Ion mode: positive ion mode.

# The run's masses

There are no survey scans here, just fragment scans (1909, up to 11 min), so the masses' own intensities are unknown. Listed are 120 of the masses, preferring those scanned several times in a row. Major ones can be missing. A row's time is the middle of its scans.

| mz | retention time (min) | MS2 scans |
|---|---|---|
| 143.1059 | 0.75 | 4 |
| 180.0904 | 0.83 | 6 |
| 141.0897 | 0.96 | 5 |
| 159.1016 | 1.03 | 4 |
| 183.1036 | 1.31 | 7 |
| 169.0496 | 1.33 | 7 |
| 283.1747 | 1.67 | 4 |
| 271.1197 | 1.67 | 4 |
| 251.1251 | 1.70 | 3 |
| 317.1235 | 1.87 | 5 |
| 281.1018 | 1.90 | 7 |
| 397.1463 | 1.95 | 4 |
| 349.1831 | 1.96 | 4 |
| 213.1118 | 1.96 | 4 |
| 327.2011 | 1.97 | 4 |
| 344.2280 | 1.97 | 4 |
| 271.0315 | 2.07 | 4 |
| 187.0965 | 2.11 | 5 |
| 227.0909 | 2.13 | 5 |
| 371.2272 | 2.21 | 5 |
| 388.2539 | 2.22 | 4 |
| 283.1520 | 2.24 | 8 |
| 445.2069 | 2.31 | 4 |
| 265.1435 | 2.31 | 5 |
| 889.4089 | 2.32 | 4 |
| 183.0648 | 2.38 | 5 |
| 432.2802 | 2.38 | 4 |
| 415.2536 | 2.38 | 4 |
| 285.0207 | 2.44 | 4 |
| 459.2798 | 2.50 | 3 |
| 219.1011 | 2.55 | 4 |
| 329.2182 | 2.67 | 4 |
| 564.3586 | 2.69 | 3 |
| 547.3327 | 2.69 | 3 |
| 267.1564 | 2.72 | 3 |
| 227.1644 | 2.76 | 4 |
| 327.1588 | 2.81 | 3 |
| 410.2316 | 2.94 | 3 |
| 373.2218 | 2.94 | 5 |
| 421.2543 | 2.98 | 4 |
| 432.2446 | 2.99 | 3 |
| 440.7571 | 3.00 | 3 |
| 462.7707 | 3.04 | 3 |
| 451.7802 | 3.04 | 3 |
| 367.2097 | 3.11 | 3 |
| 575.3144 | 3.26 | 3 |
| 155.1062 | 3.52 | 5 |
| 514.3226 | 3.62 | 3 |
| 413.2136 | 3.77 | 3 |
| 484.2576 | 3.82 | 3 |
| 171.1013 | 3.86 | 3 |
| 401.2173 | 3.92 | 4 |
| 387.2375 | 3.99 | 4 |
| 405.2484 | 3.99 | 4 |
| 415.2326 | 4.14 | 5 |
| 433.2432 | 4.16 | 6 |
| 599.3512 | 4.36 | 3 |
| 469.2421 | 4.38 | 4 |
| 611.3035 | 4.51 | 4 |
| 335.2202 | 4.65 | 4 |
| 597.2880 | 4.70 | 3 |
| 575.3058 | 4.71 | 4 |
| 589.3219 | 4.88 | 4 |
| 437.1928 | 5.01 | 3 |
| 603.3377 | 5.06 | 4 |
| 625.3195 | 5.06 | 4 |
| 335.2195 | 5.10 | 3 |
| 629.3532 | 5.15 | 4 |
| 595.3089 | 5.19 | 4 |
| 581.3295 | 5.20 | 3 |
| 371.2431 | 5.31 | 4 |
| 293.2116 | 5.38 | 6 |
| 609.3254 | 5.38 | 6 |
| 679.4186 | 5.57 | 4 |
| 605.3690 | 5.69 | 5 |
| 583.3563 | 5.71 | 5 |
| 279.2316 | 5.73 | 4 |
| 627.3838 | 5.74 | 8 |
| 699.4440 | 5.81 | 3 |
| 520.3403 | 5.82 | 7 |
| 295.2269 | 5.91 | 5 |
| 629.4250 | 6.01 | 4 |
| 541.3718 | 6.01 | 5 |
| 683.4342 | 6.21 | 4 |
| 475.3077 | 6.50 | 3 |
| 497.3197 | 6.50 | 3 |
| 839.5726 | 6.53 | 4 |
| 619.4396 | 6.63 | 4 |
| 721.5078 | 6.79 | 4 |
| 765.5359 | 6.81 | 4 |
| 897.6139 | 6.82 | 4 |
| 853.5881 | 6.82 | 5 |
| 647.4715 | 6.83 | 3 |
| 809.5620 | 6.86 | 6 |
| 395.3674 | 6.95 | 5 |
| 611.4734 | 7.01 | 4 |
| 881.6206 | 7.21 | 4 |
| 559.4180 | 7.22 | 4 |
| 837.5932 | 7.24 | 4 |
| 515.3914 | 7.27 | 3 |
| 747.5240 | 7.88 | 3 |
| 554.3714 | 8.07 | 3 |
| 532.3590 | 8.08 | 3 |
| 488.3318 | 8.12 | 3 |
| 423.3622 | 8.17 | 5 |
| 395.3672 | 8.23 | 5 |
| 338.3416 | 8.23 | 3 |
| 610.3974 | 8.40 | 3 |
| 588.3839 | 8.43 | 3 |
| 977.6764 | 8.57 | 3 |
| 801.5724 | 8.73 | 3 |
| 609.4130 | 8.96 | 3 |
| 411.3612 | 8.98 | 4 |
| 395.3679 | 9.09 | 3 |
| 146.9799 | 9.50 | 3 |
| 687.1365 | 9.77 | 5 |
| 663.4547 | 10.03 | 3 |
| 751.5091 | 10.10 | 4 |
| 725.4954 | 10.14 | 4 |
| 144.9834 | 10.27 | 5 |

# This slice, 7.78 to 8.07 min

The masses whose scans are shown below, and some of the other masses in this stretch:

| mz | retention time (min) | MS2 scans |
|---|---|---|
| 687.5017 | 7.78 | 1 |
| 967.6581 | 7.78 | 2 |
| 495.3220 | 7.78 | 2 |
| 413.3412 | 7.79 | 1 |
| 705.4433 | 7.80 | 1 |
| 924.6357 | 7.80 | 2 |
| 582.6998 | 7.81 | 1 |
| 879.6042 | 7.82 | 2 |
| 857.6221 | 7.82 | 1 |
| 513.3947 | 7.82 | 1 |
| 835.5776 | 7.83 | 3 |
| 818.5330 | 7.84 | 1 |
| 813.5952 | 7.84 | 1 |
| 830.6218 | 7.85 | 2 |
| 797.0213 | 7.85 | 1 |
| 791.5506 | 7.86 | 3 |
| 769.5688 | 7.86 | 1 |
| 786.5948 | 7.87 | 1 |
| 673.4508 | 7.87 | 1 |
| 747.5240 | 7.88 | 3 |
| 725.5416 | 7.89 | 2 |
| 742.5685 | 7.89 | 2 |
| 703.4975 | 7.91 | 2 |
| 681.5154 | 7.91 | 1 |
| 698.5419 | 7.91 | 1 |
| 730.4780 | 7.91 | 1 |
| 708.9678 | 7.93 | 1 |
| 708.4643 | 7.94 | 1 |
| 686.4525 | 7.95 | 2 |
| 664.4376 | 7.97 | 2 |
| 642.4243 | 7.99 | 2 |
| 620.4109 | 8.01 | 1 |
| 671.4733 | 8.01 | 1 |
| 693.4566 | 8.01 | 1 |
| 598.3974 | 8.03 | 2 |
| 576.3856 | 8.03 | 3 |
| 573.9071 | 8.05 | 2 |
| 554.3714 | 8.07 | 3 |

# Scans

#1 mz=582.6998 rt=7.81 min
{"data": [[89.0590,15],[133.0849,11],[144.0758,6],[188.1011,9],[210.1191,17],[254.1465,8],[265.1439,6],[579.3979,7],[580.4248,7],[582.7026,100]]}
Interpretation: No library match. No confident formula. Fragments with one fitting formula: 144.0758 C5H10N3O2+, 89.0590 C4H9O2+.

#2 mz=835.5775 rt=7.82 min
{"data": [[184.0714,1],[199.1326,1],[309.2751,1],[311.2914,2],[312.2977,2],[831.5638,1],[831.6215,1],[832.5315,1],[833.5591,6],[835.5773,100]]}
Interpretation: Ion formula probably C42H84NaO14+. This ion alone may not settle the call.

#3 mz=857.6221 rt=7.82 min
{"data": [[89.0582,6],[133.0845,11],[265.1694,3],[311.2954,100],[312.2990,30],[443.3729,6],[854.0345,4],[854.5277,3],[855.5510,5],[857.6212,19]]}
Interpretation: Ion formula probably C44H89O15+. This ion alone may not settle the call.

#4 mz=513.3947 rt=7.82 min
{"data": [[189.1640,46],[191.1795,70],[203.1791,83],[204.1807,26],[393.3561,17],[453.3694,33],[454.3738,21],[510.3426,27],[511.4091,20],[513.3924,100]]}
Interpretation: Ion formula probably C33H53O4+.

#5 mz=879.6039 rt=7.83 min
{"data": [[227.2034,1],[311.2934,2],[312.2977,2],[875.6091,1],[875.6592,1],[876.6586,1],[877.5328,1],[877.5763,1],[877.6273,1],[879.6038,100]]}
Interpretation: Ion formula probably C44H88NaO15+. This ion alone may not settle the call.

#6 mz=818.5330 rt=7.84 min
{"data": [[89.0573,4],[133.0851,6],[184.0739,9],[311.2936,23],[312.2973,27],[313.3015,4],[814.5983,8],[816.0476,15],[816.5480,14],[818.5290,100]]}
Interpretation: Ion formula probably C46H77NO9P+. A better scan would help confirm this.

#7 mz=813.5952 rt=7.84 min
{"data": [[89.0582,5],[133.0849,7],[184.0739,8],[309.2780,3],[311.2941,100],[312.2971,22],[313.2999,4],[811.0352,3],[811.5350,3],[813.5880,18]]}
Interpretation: Tentatively CCCCCCCCCCCCCCCCCC(=O)OCCOCCOCCOCCOCCOCCOCCOCCOCCOCCOCCOCCO or a related isomer (C42H84O14, [M+H]+). A better scan would help confirm this. Confidence 0.54.
Peaks:
- 813.5880 = C42H85O14+ precursor
- 311.2941 = C20H39O2+
- 133.0849 = C6H13O3+

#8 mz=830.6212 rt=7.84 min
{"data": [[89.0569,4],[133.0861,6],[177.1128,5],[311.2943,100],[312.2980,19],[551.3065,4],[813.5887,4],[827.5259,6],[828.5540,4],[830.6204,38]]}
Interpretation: Appears at about the same time as scan 7, and together they fit one molecule, C42H84O14, as [M+H]+ there and [M+NH4]+ here. Tentatively CCCCCCCCCCCCCCCCCC(=O)OCCOCCOCCOCCOCCOCCOCCOCCOCCOCCOCCOCCO or a related isomer (C42H84O14, [M+NH4]+). Confidence 0.51.
Peaks:
- 830.6204 = C42H88NO14+ precursor
- 311.2943 = C20H39O2+
- 177.1128 = C8H17O4+
- 133.0861 = C6H13O3+

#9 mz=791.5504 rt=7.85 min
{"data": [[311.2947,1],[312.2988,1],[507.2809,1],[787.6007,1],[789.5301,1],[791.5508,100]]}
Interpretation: Ion formula probably C40H80NaO13+. This ion alone may not settle the call.

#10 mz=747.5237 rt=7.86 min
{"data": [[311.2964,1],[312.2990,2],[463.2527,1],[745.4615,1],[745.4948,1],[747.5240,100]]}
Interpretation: Ion formula probably C38H76NaO12+. A better scan would help confirm this.

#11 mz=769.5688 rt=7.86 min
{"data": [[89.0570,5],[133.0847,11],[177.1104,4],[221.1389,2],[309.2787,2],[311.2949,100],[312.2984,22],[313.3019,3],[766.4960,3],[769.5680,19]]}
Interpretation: Ion C40H81O13+, likely [M+H]+ of C40H80O13; structure open. A better scan would help confirm this. Confidence 0.81.
Candidates for C40H80O13 [M+H]+, with the chance of each:
- CCCCCCCCCCCCCCCCCC(=O)OCCOCCOCCOCCOCCOCCOCCOCCOCCOCCOCCO, p=0.38
- something else, p=0.62
Peaks:
- 769.5680 = C40H81O13+ precursor
- 311.2949 = C20H39O2+
- 133.0847 = C6H13O3+

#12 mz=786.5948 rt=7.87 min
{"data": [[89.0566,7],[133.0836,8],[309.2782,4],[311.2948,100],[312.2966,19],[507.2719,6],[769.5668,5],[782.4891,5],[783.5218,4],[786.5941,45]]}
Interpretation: Comes out with scan 11, and together they fit one molecule, C40H80O13, as [M+H]+ there and [M+NH4]+ here. The ion is then C40H84NO13+.
Peaks:
- 786.5941 = C40H84NO13+ precursor
- 769.5668 = C40H81O13+
- 311.2948 = C20H39O2+
- 309.2782 = C20H37O2+

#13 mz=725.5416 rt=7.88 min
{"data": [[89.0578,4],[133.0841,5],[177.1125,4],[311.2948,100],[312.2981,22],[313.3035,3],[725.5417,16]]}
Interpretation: Ion formula probably C38H77O12+. This ion alone may not settle the call. Confidence 0.77.
Peaks:
- 725.5417 = C38H77O12+ precursor
- 311.2948 = C20H39O2+

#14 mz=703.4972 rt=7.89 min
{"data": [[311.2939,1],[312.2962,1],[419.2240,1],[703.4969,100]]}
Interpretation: Tentatively CCCCCCCCCCCCCCCCCC(=O)OCCOCCOCCOCCOCCOCCOCCOCCOCCO or a related isomer (C36H72O11, [M+Na]+). Confidence 0.51.
Peaks:
- 703.4969 = C36H72NaO11+ precursor
- 419.2240 = C18H36NaO9+
- 311.2939 = C20H39O2+

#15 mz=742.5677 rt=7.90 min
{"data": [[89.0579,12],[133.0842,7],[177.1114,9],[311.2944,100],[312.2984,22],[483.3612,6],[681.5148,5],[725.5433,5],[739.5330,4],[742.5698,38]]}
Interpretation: Ion formula probably C38H80NO12+. This ion alone may not settle the call. Confidence 0.75.
Peaks:
- 742.5698 = C38H80NO12+ precursor
- 681.5148 = C36H73O11+
- 311.2944 = C20H39O2+
- 177.1114 = C8H17O4+

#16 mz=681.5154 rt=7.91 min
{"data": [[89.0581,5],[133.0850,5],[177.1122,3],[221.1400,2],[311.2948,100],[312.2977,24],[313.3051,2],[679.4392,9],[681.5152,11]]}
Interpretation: Comes out with scan 14, and the two masses fit one molecule, C36H72O11, as [M+Na]+ there and [M+H]+ here. So this ion is probably C36H73O11+.
Candidates for C36H72O11 [M+H]+, with the chance of each:
- CCCCCCCCCCCCCCCCCC(=O)OCCOCCOCCOCCOCCOCCOCCOCCOCCO, p=0.28
- something else, p=0.72
Peaks:
- 681.5152 = C36H73O11+ precursor
- 311.2948 = C20H39O2+
- 133.0850 = C6H13O3+

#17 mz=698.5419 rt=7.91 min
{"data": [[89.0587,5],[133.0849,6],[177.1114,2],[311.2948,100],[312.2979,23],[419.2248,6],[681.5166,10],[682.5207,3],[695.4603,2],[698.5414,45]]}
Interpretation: Comes out with scan 14, and the two masses fit one molecule, C36H72O11, as [M+Na]+ there and [M+NH4]+ here. Likely CCCCCCCCCCCCCCCCCC(=O)OCCOCCOCCOCCOCCOCCOCCOCCOCCO or a close isomer (C36H72O11, [M+NH4]+). Confidence 0.70. Class: Fatty Acyls.
Peaks:
- 698.5414 = C36H76NO11+ precursor
- 681.5166 = C36H73O11+
- 311.2948 = C20H39O2+
- 133.0849 = C6H13O3+
- 89.0587 = C4H9O2+

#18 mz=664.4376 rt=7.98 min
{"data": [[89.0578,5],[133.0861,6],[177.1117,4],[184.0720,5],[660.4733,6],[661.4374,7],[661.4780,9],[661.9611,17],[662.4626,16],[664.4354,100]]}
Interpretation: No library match. No confident formula. Fragments with one fitting formula: 133.0861 C6H13O3+.

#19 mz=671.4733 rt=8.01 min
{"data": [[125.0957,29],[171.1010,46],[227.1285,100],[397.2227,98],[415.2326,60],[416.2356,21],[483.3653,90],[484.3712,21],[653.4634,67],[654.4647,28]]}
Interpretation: Ion formula C37H67O10+; adduct and structure open. Confidence 0.99. Class: Glycerolipids.
Peaks:
- 653.4634 = C37H65O9+
- 483.3653 = C28H51O6+
- 415.2326 = C21H35O8+
- 397.2227 = C21H33O7+
- 171.1010 = C9H15O3+
- 125.0957 = C8H13O+

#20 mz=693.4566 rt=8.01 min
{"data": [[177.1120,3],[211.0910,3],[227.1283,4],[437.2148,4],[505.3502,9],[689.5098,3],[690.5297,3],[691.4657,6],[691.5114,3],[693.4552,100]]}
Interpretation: Ion formula C37H66NaO10+; adduct and structure open. A better scan would help confirm this.

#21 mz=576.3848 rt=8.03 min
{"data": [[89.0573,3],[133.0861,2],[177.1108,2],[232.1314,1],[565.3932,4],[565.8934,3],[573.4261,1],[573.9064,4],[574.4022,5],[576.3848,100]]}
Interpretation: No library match. No confident formula. Fragments with one fitting formula: 133.0861 C6H13O3+.

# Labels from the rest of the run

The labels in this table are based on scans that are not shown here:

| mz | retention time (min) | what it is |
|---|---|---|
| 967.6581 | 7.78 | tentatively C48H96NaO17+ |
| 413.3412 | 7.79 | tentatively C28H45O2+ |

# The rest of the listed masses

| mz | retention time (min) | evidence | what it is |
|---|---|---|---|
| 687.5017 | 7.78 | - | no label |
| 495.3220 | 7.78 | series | likely a PEG-type polymer or detergent, in a series with steps of C2H4O |
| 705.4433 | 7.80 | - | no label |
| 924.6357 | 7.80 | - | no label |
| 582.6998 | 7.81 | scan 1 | no label |
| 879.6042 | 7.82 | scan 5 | tentatively C44H88NaO15+ |
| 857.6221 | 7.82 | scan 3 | tentatively C44H89O15+ |
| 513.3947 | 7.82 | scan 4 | tentatively C33H53O4+ |
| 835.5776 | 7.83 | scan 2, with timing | probably [M+Na]+ of the molecule that gives 813.5952 (C42H84O14), usually a lab contaminant |
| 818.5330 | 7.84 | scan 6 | tentatively C46H77NO9P+ |
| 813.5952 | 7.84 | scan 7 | tentatively CCCCCCCCCCCCCCCCCC(=O)OCCOCCOCCOCCOCCOCCOCCOCCOCCOCCOCCOCCO or an isomer, C42H84O14 [M+H]+, usually a lab contaminant |
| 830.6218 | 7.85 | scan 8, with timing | probably [M+NH4]+ of the molecule that gives 813.5952 (C42H84O14), usually a lab contaminant |
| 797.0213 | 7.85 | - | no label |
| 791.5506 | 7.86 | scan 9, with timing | probably [M+Na]+ of the molecule that gives 769.5688 (C40H80O13) |
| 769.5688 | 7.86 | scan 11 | probably C40H80O13 [M+H]+ |
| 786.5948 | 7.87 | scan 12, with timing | probably [M+NH4]+ of the molecule that gives 769.5688 (C40H80O13) |
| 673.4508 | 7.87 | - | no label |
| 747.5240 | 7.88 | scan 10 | tentatively C38H76NaO12+ |
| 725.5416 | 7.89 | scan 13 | tentatively C38H77O12+ |
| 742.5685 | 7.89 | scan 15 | tentatively C38H80NO12+ |
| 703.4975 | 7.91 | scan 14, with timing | probably [M+Na]+ of the molecule that gives 698.5419 (C36H72O11), usually a lab contaminant |
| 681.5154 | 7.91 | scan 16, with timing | probably [M+H]+ of the molecule that gives 698.5419 (C36H72O11), usually a lab contaminant |
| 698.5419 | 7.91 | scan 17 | likely CCCCCCCCCCCCCCCCCC(=O)OCCOCCOCCOCCOCCOCCOCCOCCOCCO or an isomer, C36H72O11 [M+NH4]+, usually a lab contaminant |
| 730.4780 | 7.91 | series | likely a PEG-type polymer or detergent, in a series with steps of C2H4O |
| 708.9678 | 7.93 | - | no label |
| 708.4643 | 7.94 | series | likely a PEG-type polymer or detergent, in a series with steps of C2H4O |
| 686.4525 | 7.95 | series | likely a PEG-type polymer or detergent, in a series with steps of C2H4O |
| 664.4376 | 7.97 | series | likely a PEG-type polymer or detergent, in a series with steps of C2H4O |
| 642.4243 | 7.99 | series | likely a PEG-type polymer or detergent, in a series with steps of C2H4O |
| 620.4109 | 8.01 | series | likely a PEG-type polymer or detergent, in a series with steps of C2H4O |
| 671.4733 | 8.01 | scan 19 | C37H67O10+ |
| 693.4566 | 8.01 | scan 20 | probably C37H66NaO10+ |
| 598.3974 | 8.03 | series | likely a PEG-type polymer or detergent, in a series with steps of C2H4O |
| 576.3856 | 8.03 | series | likely a PEG-type polymer or detergent, in a series with steps of C2H4O |
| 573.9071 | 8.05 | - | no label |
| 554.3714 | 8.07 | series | likely a PEG-type polymer or detergent, in a series with steps of C2H4O |

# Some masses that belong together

- At 7.84 min, 3 masses probably come from one molecule, tentatively CCCCCCCCCCCCCCCCCC(=O)OCCOCCOCCOCCOCCOCCOCCOCCOCCOCCOCCOCCO or an isomer (C42H84O14), usually a lab contaminant: 813.5952 [M+H]+, 835.5776 [M+Na]+ and 830.6218 [M+NH4]+.
- At 7.86 min, 3 masses probably come from one molecule, C40H80O13: 769.5688 [M+H]+, 791.5506 [M+Na]+ and 786.5948 [M+NH4]+.
- At 7.91 min, 3 masses probably come from one molecule, likely CCCCCCCCCCCCCCCCCC(=O)OCCOCCOCCOCCOCCOCCOCCOCCOCCO or an isomer (C36H72O11), usually a lab contaminant: 698.5419 [M+NH4]+, 681.5154 [M+H]+ and 703.4975 [M+Na]+.